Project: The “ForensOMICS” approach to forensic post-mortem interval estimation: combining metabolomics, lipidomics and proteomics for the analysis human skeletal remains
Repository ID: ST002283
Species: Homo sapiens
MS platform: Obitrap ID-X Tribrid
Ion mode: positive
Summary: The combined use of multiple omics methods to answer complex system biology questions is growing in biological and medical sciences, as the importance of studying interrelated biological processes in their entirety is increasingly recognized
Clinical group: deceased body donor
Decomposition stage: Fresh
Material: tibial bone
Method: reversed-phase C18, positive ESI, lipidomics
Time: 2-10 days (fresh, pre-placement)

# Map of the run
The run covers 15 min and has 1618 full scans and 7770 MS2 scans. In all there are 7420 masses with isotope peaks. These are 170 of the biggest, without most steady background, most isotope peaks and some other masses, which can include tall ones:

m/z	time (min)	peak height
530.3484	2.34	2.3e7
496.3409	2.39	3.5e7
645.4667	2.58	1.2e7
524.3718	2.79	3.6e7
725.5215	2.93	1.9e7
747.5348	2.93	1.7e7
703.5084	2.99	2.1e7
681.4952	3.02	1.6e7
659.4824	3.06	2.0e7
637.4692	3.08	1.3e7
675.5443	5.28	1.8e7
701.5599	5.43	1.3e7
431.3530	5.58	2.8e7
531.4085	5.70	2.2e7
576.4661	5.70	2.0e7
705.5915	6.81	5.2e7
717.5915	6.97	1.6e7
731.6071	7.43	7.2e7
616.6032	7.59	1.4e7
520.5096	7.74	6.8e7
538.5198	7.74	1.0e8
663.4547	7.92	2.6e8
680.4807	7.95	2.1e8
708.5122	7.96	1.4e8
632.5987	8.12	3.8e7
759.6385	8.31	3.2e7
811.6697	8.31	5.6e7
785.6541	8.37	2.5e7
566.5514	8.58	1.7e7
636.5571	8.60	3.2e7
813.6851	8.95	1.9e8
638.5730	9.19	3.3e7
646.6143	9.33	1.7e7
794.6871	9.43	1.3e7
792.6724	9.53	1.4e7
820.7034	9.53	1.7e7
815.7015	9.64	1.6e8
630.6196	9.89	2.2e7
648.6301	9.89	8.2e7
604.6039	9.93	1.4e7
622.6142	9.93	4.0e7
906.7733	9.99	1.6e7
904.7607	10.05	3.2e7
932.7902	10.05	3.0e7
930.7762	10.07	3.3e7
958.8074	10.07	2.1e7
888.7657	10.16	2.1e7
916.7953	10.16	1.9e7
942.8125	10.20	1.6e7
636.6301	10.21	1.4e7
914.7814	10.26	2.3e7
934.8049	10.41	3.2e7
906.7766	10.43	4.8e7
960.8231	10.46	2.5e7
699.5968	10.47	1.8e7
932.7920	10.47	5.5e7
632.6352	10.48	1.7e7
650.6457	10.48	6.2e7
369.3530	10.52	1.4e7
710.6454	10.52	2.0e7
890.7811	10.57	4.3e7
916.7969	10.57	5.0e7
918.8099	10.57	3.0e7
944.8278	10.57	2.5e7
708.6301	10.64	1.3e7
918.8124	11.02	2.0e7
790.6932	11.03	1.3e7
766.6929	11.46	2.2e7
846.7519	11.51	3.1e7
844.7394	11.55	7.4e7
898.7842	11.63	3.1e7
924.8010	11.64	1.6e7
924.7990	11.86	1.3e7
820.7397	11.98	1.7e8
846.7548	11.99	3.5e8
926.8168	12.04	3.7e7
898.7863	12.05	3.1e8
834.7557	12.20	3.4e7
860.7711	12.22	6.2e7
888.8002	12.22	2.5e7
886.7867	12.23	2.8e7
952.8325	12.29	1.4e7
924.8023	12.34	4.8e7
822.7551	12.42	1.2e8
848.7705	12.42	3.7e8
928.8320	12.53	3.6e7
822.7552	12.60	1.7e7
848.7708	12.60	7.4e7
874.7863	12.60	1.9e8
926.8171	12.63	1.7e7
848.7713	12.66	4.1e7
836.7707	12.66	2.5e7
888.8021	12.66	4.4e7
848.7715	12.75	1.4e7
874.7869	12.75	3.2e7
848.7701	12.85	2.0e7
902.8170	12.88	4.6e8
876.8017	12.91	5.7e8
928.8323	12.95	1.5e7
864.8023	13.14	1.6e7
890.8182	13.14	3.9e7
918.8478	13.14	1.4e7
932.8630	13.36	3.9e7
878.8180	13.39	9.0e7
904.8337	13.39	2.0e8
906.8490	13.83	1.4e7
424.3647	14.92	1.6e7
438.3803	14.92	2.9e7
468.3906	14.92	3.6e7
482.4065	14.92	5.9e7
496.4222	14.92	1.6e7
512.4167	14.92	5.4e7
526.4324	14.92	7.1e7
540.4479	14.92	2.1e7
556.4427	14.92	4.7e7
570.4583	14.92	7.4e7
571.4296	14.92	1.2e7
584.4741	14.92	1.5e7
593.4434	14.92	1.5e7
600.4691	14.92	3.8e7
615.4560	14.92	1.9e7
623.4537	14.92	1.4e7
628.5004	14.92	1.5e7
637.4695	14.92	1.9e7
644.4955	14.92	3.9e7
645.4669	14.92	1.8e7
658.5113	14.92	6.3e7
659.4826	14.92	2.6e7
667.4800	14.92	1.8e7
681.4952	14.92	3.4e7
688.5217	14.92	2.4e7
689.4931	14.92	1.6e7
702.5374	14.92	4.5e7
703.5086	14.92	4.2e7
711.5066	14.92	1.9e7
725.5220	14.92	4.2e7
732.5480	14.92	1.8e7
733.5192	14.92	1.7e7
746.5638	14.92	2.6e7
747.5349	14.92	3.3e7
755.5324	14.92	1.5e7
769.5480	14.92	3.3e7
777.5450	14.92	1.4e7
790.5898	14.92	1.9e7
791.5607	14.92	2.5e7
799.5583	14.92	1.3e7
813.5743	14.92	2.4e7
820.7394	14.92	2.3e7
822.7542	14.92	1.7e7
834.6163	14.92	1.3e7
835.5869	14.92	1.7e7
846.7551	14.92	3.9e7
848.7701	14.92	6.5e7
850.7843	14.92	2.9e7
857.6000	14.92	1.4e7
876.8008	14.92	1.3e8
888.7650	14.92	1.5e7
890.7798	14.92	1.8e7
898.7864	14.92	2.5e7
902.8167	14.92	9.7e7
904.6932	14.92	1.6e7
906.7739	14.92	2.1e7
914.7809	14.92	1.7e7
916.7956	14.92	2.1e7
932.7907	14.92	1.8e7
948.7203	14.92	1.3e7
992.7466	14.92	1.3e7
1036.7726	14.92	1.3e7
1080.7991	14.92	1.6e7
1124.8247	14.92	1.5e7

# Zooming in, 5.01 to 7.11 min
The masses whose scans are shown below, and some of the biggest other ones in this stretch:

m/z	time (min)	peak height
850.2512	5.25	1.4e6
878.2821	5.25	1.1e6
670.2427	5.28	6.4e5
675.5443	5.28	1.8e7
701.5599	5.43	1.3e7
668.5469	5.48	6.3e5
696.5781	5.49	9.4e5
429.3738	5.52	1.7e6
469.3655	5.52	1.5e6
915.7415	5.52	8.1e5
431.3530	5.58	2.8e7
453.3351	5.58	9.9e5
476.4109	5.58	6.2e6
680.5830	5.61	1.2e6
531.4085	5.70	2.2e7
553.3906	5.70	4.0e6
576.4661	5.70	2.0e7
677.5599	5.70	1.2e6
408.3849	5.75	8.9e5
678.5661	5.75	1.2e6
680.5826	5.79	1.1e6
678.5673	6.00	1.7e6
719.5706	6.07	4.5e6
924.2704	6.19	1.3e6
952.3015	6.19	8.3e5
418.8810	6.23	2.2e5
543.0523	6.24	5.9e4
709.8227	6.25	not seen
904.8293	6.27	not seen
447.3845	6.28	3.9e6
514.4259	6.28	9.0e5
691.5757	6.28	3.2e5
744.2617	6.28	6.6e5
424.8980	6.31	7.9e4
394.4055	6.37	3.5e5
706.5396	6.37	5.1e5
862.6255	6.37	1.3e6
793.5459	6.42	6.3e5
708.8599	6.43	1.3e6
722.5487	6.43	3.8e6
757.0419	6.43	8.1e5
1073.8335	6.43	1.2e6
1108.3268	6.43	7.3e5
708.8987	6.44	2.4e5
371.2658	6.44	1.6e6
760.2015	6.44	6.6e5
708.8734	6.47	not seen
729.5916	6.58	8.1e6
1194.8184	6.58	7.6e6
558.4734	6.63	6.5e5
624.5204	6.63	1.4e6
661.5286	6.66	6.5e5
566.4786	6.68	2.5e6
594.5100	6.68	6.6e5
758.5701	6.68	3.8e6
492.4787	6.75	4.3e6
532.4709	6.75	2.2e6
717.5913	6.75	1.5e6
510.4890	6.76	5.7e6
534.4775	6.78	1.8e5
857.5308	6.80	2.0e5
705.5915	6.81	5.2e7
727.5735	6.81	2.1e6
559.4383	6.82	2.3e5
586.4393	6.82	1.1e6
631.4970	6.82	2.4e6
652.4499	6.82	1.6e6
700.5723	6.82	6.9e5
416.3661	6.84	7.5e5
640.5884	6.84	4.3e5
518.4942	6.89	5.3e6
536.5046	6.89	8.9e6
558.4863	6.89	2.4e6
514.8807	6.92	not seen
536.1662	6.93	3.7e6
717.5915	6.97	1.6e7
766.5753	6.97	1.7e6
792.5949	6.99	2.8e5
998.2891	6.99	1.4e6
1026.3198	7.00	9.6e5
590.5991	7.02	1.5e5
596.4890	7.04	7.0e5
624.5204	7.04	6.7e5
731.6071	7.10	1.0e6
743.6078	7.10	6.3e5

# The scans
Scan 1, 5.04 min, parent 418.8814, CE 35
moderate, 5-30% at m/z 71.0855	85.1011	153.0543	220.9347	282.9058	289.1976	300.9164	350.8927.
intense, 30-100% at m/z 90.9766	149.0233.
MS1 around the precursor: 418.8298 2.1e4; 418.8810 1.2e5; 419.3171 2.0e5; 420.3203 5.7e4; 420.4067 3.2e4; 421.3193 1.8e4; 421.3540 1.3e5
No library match. Formula: undetermined. Low-mass fragments fit 153.0543 C8H9O3+, 85.1011 C6H13+, 71.0855 C5H11+. The spectrum may be mixed.

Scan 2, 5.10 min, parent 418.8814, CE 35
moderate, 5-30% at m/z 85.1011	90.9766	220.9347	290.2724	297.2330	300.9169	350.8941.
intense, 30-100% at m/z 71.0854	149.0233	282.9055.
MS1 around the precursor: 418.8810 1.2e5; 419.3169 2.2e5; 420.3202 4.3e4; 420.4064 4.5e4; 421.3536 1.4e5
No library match. Formula: undetermined. Low-mass fragments fit 85.1011 C6H13+, 71.0854 C5H11+. The spectrum may be mixed.

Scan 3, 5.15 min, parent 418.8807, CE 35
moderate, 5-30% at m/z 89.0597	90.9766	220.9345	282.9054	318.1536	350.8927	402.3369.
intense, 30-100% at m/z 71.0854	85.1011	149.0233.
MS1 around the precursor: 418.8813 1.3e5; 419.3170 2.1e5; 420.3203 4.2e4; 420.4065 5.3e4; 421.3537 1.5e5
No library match. Formula: undetermined. Low-mass fragments fit 89.0597 C4H9O2+, 85.1011 C6H13+, 71.0854 C5H11+. The spectrum may be mixed.

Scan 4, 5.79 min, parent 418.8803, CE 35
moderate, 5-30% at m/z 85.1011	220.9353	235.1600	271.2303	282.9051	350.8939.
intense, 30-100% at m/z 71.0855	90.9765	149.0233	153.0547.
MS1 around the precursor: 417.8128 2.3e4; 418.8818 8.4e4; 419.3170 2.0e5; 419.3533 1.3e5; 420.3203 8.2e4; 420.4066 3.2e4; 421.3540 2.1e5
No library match. Formula: undetermined. Low-mass fragments fit 153.0547 C8H9O3+, 85.1011 C6H13+, 71.0855 C5H11+. The spectrum may be mixed.

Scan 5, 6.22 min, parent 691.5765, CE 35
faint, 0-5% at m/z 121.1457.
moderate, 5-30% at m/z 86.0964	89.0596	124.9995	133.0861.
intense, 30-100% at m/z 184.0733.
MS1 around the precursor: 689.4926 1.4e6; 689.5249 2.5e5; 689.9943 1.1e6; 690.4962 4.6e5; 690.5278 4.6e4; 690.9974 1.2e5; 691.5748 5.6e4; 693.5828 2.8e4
Ion C38H80N2O6P+, likely [M+H]+ of C38H79N2O6P; structure open. Class: Sphingolipids.
Peaks:
m/z 86.0964 C5H12N+
m/z 124.9995 C2H6O4P+
m/z 184.0733 C5H15NO4P+

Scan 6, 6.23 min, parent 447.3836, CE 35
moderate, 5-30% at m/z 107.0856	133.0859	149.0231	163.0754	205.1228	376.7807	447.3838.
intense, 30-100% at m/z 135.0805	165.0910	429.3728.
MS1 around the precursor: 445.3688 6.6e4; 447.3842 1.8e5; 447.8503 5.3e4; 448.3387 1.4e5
Ion C29H51O3+, likely [M+H]+ of C29H50O3; structure open.
Candidates for C29H50O3 [M+H]+, with the chance of each:
Tocopherylquinone, CC1=C(C)C(=O)C(CCC(C)(O)CCCC(C)CCCC(C)CCCC(C)C)=C(C)C1=O, p=0.50
CC1=C(C)C(=O)C2(CCC(C)CCCC(C)CCCC(C)CCCC(C)C)OC2(C)C1=O, p=0.06
CC1=C(C)C2=C(CCC(C)(CCCC(C)CCCC(C)CCCC(C)C)O2)C(C)(O)C1=O, p=0.06
Cc1c(O)c(C)c2c(c1CO)OC(C)(CCCC(C)CCCC(C)CCCC(C)C)CC2, p=0.05
CC1=C(C)C(C)(O)C(=O)C2=C1OC(C)(CCCC(C)CCCC(C)CCCC(C)C)CC2, p=0.04
none of these, p=0.29
Peaks:
m/z 107.0856 C8H11+
m/z 135.0805 C9H11O+
m/z 163.0754 C10H11O2+
m/z 165.0910 C10H13O2+
m/z 205.1228 C13H17O2+
m/z 429.3728 C29H49O2+ (loss of H2O)
m/z 447.3838 C29H51O3+ (precursor)

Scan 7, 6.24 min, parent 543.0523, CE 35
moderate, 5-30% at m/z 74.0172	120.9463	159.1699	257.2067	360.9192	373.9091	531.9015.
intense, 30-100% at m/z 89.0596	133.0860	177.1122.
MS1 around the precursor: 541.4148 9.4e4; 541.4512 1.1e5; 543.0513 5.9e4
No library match. Formula: undetermined. Low-mass fragments fit 89.0596 C4H9O2+. Commonly read as 89.0596 (polyethylene glycol unit), though other structures fit.

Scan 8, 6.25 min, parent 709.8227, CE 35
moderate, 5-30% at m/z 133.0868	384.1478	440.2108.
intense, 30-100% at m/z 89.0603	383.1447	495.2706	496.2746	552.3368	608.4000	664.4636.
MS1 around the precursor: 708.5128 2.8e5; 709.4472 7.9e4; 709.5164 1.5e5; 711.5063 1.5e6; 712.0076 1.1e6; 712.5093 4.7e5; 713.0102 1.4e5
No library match. Formula: undetermined. Low-mass fragments fit 89.0603 C4H9O2+. Commonly read as 89.0603 (polyethylene glycol unit), though other structures fit.

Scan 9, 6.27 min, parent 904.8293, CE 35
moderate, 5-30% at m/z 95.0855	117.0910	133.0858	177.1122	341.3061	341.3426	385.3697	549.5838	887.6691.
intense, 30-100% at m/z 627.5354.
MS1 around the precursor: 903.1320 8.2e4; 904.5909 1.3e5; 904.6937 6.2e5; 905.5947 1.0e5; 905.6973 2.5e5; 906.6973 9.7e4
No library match. Formula: undetermined. Low-mass fragments fit 117.0910 C6H13O2+, 95.0855 C7H11+.

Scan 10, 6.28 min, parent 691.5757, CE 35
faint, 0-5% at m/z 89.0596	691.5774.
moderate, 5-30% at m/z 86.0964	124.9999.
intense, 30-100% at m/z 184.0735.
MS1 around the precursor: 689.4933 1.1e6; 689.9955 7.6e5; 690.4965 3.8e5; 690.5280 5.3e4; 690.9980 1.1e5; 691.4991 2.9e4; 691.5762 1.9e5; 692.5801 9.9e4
Lipid: SM 33:0;O2 (C38H79N2O6P, [M+H]+).
Peaks:
m/z 86.0964 C5H12N+
m/z 124.9999 C2H6O4P+
m/z 184.0735 C5H15NO4P+
m/z 691.5774 C38H80N2O6P+ (precursor)

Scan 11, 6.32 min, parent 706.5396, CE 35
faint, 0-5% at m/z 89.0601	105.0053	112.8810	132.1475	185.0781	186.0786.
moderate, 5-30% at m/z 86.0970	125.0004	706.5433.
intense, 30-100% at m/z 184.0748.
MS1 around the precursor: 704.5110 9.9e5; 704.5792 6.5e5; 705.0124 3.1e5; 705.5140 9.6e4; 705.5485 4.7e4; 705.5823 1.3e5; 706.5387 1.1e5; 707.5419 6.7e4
Ion C38H77NO8P+, likely [M+H]+ of C38H76NO8P; structure open. Class: Glycerophospholipids.
Peaks:
m/z 86.0970 C5H12N+
m/z 125.0004 C2H6O4P+
m/z 184.0748 C12H10NO+
m/z 706.5433 C38H77NO8P+ (precursor)

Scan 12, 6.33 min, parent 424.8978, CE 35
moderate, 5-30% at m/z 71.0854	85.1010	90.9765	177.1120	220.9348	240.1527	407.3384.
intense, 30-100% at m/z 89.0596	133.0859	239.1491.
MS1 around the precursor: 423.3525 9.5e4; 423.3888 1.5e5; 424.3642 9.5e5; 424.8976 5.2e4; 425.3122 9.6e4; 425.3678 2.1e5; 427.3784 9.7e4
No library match. Formula: undetermined. Low-mass fragments fit 89.0596 C4H9O2+, 85.1010 C6H13+, 71.0854 C5H11+. Commonly read as 89.0596 (polyethylene glycol unit), though other structures fit. The spectrum may be mixed.

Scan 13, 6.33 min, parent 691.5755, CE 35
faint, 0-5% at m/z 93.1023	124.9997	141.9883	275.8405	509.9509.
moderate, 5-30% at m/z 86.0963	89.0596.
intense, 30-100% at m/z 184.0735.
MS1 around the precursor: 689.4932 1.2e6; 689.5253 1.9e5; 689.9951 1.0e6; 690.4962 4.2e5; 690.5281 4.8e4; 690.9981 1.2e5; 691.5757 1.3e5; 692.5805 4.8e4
sphingomyelin; SM 33:0;O2; C38H79N2O6P; [M+H]+.
Peaks:
m/z 86.0963 C5H12N+
m/z 184.0735 C5H15NO4P+

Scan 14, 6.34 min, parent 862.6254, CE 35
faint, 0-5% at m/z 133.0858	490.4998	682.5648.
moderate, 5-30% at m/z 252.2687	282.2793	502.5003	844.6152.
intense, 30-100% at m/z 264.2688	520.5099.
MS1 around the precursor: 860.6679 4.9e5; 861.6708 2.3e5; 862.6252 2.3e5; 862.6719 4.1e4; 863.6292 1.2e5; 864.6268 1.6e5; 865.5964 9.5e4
Lipid Hex2Cer 18:1;O2/16:0 (C46H87NO13, [M+H]+), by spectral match. Belongs to dihexosylceramide.
Peaks:
m/z 252.2687 C17H34N+
m/z 264.2688 C18H34N+
m/z 282.2793 C18H36NO+
m/z 520.5099 C34H66NO2+
m/z 844.6152 C46H86NO12+ (loss of H2O)

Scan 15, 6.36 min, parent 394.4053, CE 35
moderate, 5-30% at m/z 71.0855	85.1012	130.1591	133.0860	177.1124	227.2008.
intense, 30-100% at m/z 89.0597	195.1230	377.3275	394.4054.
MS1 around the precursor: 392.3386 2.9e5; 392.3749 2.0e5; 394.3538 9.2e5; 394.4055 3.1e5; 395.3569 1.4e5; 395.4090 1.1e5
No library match. Formula: undetermined. Low-mass fragments fit 130.1591 C8H20N+, 89.0597 C4H9O2+, 85.1012 C6H13+, 71.0855 C5H11+. Commonly read as 89.0597 (polyethylene glycol unit), though other structures fit. The spectrum may be mixed.

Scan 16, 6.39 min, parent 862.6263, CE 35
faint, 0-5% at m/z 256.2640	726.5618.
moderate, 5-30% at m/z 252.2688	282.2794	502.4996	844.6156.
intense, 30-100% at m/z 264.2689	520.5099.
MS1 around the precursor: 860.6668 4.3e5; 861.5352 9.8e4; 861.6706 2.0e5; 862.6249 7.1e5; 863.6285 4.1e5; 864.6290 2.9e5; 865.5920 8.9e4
Lipid Hex2Cer 18:1;O2/16:0 (C46H87NO13, [M+H]+), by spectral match. Double-bond positions are not determined. (dihexosylceramide).
Peaks:
m/z 252.2688 C17H34N+
m/z 256.2640 C16H34NO+
m/z 264.2689 C18H34N+
m/z 282.2794 C18H36NO+
m/z 502.4996 C34H64NO+
m/z 520.5099 C34H66NO2+
m/z 844.6156 C46H86NO12+ (loss of H2O)

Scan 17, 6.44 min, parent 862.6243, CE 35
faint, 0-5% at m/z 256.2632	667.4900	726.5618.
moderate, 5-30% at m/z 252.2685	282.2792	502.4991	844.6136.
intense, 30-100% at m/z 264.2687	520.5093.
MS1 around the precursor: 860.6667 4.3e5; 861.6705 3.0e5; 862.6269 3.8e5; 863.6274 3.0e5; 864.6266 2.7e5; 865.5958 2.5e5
Lipid Hex2Cer 18:1;O2/16:0 (C46H87NO13, [M+H]+), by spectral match.
Peaks:
m/z 252.2685 C17H34N+
m/z 256.2632 C16H34NO+
m/z 264.2687 C18H34N+
m/z 282.2792 C18H36NO+
m/z 502.4991 C34H64NO+
m/z 520.5093 C34H66NO2+

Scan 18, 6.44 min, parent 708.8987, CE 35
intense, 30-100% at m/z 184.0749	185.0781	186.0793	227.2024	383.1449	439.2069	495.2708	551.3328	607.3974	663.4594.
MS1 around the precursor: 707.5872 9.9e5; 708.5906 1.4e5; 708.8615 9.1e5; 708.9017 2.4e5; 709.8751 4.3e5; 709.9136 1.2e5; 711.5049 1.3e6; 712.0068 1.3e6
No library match. Formula: undetermined. The spectrum may be mixed.

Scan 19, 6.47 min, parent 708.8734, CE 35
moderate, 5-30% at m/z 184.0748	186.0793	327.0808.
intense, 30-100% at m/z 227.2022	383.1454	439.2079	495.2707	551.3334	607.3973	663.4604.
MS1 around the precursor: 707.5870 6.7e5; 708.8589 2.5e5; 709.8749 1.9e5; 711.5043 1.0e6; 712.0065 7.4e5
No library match. Formula: undetermined.

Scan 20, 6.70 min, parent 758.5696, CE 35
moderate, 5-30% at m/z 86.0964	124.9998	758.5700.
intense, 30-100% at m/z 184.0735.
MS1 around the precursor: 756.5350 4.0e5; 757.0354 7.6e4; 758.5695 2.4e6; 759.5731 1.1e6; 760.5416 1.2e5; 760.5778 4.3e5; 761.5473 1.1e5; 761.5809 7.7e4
[M+H]+ of PC 34:2, C42H80NO8P.
Peaks:
m/z 86.0964 C5H12N+
m/z 124.9998 C2H6O4P+
m/z 184.0735 C5H15NO4P+
m/z 758.5700 C42H81NO8P+ (precursor)

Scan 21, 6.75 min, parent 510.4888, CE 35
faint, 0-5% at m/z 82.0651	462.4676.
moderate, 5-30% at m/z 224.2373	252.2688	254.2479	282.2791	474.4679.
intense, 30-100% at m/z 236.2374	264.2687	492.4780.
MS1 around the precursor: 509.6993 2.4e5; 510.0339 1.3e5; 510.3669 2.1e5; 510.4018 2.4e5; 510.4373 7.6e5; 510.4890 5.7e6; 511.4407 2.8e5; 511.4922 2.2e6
Lipid: Cer 32:1;O2 (C32H63NO3, [M+H]+).
Peaks:
m/z 82.0651 C5H8N+
m/z 224.2373 C15H30N+
m/z 236.2374 C16H30N+
m/z 252.2688 C17H34N+
m/z 254.2479 C16H32NO+
m/z 264.2687 C18H34N+
m/z 282.2791 C18H36NO+
m/z 462.4676 C31H60NO+ (loss of CH4O2)
m/z 474.4679 C32H60NO+ (loss of 2 H2O)
m/z 492.4780 C32H62NO2+ (loss of H2O)

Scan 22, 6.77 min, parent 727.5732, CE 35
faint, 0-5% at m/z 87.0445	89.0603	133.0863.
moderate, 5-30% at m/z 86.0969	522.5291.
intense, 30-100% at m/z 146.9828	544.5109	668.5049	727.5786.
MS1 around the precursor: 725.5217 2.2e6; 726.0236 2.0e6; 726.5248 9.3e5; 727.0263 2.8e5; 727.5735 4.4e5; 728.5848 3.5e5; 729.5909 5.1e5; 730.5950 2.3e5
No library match. Formula: undetermined. Low-mass fragments fit 89.0603 C4H9O2+, 86.0969 C5H12N+. Commonly read as 86.0969 (leucine or isoleucine immonium), though other structures fit.

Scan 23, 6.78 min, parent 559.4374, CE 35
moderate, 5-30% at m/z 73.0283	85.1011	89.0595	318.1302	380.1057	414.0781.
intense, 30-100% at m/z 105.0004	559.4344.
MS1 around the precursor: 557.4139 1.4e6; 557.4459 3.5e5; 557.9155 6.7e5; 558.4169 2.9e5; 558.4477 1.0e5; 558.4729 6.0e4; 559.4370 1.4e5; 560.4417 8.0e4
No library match. Formula: undetermined. Low-mass fragments fit 89.0595 C4H9O2+, 85.1011 C6H13+, 73.0283 C3H5O2+. Commonly read as 89.0595 (polyethylene glycol unit), though other structures fit.

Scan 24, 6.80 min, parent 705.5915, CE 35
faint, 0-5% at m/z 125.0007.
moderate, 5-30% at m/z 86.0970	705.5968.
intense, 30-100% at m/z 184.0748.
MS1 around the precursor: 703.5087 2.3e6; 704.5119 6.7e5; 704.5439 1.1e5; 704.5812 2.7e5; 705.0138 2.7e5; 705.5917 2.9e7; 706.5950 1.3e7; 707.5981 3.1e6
The ion is C39H82N2O6P+. Class: Sphingolipids.
Peaks:
m/z 86.0970 C5H12N+
m/z 125.0007 C2H6O4P+
m/z 184.0748 C12H10NO+
m/z 705.5968 C39H82N2O6P+ (precursor)

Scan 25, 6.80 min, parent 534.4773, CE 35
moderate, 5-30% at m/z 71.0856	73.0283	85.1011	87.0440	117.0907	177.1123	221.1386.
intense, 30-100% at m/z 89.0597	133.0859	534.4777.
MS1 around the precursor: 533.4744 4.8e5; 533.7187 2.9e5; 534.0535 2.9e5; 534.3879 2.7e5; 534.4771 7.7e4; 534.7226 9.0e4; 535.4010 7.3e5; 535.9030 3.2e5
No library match. Formula: undetermined. Low-mass fragments fit 117.0907 C6H13O2+, 89.0597 C4H9O2+, 87.0440 C4H7O2+, 85.1011 C6H13+, 73.0283 C3H5O2+, 71.0856 C5H11+. Commonly read as 89.0597 (polyethylene glycol unit), though other structures fit. The spectrum may be mixed.

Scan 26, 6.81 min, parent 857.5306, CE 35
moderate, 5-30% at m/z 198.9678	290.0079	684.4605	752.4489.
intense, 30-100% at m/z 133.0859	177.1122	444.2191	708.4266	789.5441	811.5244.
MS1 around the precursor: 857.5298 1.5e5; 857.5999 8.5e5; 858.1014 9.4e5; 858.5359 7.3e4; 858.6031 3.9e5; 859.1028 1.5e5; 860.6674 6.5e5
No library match. Formula: undetermined. Precursor loses CH2O2 to 811.5244. The spectrum may be mixed.

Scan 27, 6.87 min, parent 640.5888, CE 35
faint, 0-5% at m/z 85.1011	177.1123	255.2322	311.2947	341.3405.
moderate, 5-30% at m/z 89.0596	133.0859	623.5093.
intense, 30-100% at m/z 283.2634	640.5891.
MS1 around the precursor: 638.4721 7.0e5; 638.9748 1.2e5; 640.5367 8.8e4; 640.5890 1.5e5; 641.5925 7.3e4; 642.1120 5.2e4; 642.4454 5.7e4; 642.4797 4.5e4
Best ion formula, uncertain: C39H78NO5+.
Peaks:
m/z 85.1011 C6H13+
m/z 255.2322 C16H31O2+
m/z 283.2634 C18H35O2+
m/z 311.2947 C20H39O2+
m/z 640.5891 C39H78NO5+ (precursor)

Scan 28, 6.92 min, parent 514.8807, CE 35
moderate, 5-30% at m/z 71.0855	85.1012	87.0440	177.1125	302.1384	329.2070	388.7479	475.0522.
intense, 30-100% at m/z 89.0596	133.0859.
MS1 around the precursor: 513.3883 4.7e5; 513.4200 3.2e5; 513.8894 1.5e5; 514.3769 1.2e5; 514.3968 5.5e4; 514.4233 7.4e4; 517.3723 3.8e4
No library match. Formula: undetermined. Low-mass fragments fit 89.0596 C4H9O2+, 87.0440 C4H7O2+, 85.1012 C6H13+, 71.0855 C5H11+. Commonly read as 89.0596 (polyethylene glycol unit), though other structures fit.

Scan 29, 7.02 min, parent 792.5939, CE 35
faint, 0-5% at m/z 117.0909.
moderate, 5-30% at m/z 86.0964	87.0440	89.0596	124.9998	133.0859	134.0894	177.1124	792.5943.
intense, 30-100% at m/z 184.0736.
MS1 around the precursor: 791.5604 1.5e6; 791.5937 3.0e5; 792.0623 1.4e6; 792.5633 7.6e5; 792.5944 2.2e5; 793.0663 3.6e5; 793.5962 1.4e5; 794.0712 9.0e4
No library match. Formula: undetermined. Low-mass fragments fit 89.0596 C4H9O2+, 87.0440 C4H7O2+, 86.0964 C5H12N+. Commonly read as 89.0596 (polyethylene glycol unit), though other structures fit. The spectrum may be mixed.

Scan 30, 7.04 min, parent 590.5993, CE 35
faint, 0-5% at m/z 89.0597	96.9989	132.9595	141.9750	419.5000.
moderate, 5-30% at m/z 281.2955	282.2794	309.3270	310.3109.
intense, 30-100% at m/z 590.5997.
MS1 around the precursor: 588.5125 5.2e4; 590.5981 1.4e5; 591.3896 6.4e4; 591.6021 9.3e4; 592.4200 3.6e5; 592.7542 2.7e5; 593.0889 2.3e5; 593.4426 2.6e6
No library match. Tentative formulas, best first: C38H76N3O+ 0.72. If right, neutral C38H75N3O, [M+H]+. Assuming C38H76N3O+: assigned ions: 310.3109 C20H40NO+, 309.3270 C20H41N2+, 282.2794 C18H36NO+, 281.2955 C18H37N2+.

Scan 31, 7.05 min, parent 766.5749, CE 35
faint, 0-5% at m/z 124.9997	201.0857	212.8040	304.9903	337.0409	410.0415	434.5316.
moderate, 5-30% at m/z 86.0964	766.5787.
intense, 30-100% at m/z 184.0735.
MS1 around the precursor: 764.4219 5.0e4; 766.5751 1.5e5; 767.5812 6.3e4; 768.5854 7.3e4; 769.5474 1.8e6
ether phosphatidylcholine; PC O-36:5; C44H80NO7P; [M+H]+.
Peaks:
m/z 86.0964 C5H12N+
m/z 124.9997 C2H6O4P+
m/z 184.0735 C5H15NO4P+
m/z 766.5787 C44H81NO7P+ (precursor)

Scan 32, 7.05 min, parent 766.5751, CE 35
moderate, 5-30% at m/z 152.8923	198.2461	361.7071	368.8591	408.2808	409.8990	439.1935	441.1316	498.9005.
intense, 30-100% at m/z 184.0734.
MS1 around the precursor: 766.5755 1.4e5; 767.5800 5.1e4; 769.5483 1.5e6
[M+H]+ of PC O-36:5, C44H80NO7P (rule-based lipid annotation).
Peaks:
m/z 184.0734 C5H15NO4P+

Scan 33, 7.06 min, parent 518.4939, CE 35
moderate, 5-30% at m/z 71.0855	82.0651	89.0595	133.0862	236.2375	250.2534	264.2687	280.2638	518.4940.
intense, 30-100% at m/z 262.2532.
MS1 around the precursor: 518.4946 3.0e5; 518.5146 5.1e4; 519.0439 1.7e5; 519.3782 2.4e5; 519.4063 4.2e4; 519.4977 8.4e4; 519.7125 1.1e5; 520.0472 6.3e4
The ion is C34H64NO2+. Class: Sphingolipids.
Peaks:
m/z 71.0855 C5H11+
m/z 82.0651 C5H8N+
m/z 236.2375 C16H30N+
m/z 250.2534 C17H32N+
m/z 262.2532 C18H32N+
m/z 264.2687 C18H34N+
m/z 280.2638 C18H34NO+
m/z 518.4940 C34H64NO2+ (precursor)

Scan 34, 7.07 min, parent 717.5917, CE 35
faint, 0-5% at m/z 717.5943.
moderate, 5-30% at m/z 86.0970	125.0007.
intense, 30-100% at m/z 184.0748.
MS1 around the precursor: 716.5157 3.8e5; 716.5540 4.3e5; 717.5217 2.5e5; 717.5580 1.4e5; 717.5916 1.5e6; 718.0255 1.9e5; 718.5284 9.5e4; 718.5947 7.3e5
Lipid: SM 35:1;O2 (C40H81N2O6P, [M+H]+).
Peaks:
m/z 86.0970 C5H12N+
m/z 125.0007 C2H6O4P+
m/z 184.0748 C12H10NO+
m/z 717.5943 C40H82N2O6P+ (precursor)

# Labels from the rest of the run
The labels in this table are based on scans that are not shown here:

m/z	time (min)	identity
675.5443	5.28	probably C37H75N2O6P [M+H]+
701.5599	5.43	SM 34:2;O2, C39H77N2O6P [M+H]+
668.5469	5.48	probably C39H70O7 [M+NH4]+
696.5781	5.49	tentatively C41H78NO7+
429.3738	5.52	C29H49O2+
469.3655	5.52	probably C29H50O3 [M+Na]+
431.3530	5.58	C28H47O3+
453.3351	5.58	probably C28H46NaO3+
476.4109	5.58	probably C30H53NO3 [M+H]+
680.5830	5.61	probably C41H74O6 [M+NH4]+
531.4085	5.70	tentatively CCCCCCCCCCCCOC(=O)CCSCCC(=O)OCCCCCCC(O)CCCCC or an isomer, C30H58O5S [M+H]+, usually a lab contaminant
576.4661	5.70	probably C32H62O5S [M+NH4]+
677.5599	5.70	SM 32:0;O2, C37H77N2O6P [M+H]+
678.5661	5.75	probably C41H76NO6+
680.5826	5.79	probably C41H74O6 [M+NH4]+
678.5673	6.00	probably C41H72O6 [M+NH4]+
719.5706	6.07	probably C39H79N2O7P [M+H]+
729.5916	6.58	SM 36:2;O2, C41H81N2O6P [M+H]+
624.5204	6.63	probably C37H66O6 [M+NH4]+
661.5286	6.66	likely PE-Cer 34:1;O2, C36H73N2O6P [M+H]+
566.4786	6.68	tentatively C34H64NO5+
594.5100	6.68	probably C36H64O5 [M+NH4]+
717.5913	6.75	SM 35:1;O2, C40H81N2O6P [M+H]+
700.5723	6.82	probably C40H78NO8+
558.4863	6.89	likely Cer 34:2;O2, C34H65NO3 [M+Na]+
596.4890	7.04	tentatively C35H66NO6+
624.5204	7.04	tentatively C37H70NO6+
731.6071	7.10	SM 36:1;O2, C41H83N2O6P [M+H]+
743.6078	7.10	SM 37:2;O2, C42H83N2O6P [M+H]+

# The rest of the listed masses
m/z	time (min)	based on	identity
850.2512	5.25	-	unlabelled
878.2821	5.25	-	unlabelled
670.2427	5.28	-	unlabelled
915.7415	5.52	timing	probably [2M+Na]+ of the molecule that gives 469.3655 (C29H50O3)
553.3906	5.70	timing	probably [M+Na]+ of the molecule that gives 531.4085 (tentatively CCCCCCCCCCCCOC(=O)CCSCCC(=O)OCCCCCCC(O)CCCCC or an isomer), usually a lab contaminant
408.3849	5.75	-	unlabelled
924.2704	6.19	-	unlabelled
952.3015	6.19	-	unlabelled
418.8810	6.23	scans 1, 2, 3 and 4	unlabelled
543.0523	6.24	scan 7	unlabelled
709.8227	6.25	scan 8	unlabelled
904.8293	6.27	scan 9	unlabelled
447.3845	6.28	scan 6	probably C29H50O3 [M+H]+
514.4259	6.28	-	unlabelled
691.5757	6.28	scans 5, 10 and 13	SM 33:0;O2, C38H79N2O6P [M+H]+
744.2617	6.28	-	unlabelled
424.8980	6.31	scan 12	unlabelled
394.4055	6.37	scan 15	unlabelled
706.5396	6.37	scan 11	probably C38H76NO8P [M+H]+
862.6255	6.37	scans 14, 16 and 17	putatively Hex2Cer 18:1;O2/16:0, C46H87NO13 [M+H]+
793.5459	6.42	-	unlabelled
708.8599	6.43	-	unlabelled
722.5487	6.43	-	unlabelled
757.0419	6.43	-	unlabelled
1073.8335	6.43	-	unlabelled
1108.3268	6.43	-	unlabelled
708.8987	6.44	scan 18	unlabelled
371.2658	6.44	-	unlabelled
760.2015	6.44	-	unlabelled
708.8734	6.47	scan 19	unlabelled
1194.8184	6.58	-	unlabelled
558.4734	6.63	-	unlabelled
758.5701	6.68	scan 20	PC 34:2, C42H80NO8P [M+H]+
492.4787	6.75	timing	probably [M+H-H2O]+ of the molecule that gives 510.4890 (Cer 32:1;O2)
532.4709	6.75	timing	probably [M+Na]+ of the molecule that gives 510.4890 (Cer 32:1;O2)
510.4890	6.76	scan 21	Cer 32:1;O2, C32H63NO3 [M+H]+
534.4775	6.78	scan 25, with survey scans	probably an isotope peak of 532.4709
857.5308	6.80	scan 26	unlabelled
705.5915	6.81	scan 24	C39H82N2O6P+
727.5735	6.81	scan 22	unlabelled
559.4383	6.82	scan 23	unlabelled
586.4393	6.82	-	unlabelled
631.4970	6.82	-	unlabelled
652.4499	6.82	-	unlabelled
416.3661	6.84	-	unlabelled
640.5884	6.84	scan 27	tentatively C39H78NO5+
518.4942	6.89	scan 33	C34H64NO2+
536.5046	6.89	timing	probably [M+H]+ of the molecule that gives 558.4863 (likely Cer 34:2;O2)
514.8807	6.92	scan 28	unlabelled
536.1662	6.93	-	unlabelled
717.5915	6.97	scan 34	SM 35:1;O2, C40H81N2O6P [M+H]+
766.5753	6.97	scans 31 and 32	PC O-36:5, C44H80NO7P [M+H]+
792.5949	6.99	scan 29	unlabelled
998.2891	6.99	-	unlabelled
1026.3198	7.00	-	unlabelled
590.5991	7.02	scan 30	unlabelled

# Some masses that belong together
- At 5.52 min, 2 masses probably come from one molecule, C29H50O3: 469.3655 [M+Na]+ and 915.7415 [2M+Na]+.
- At 5.70 min, 2 masses probably come from one molecule, tentatively CCCCCCCCCCCCOC(=O)CCSCCC(=O)OCCCCCCC(O)CCCCC or an isomer (C30H58O5S), usually a lab contaminant: 531.4085 [M+H]+ and 553.3906 [M+Na]+.
- At 6.76 min, 3 masses probably come from one molecule, Cer 32:1;O2 (C32H63NO3): 510.4890 [M+H]+, 532.4709 [M+Na]+ and 492.4787 [M+H-H2O]+.
- At 6.89 min, 2 masses probably come from one molecule, likely Cer 34:2;O2 (C34H65NO3): 558.4863 [M+Na]+ and 536.5046 [M+H]+.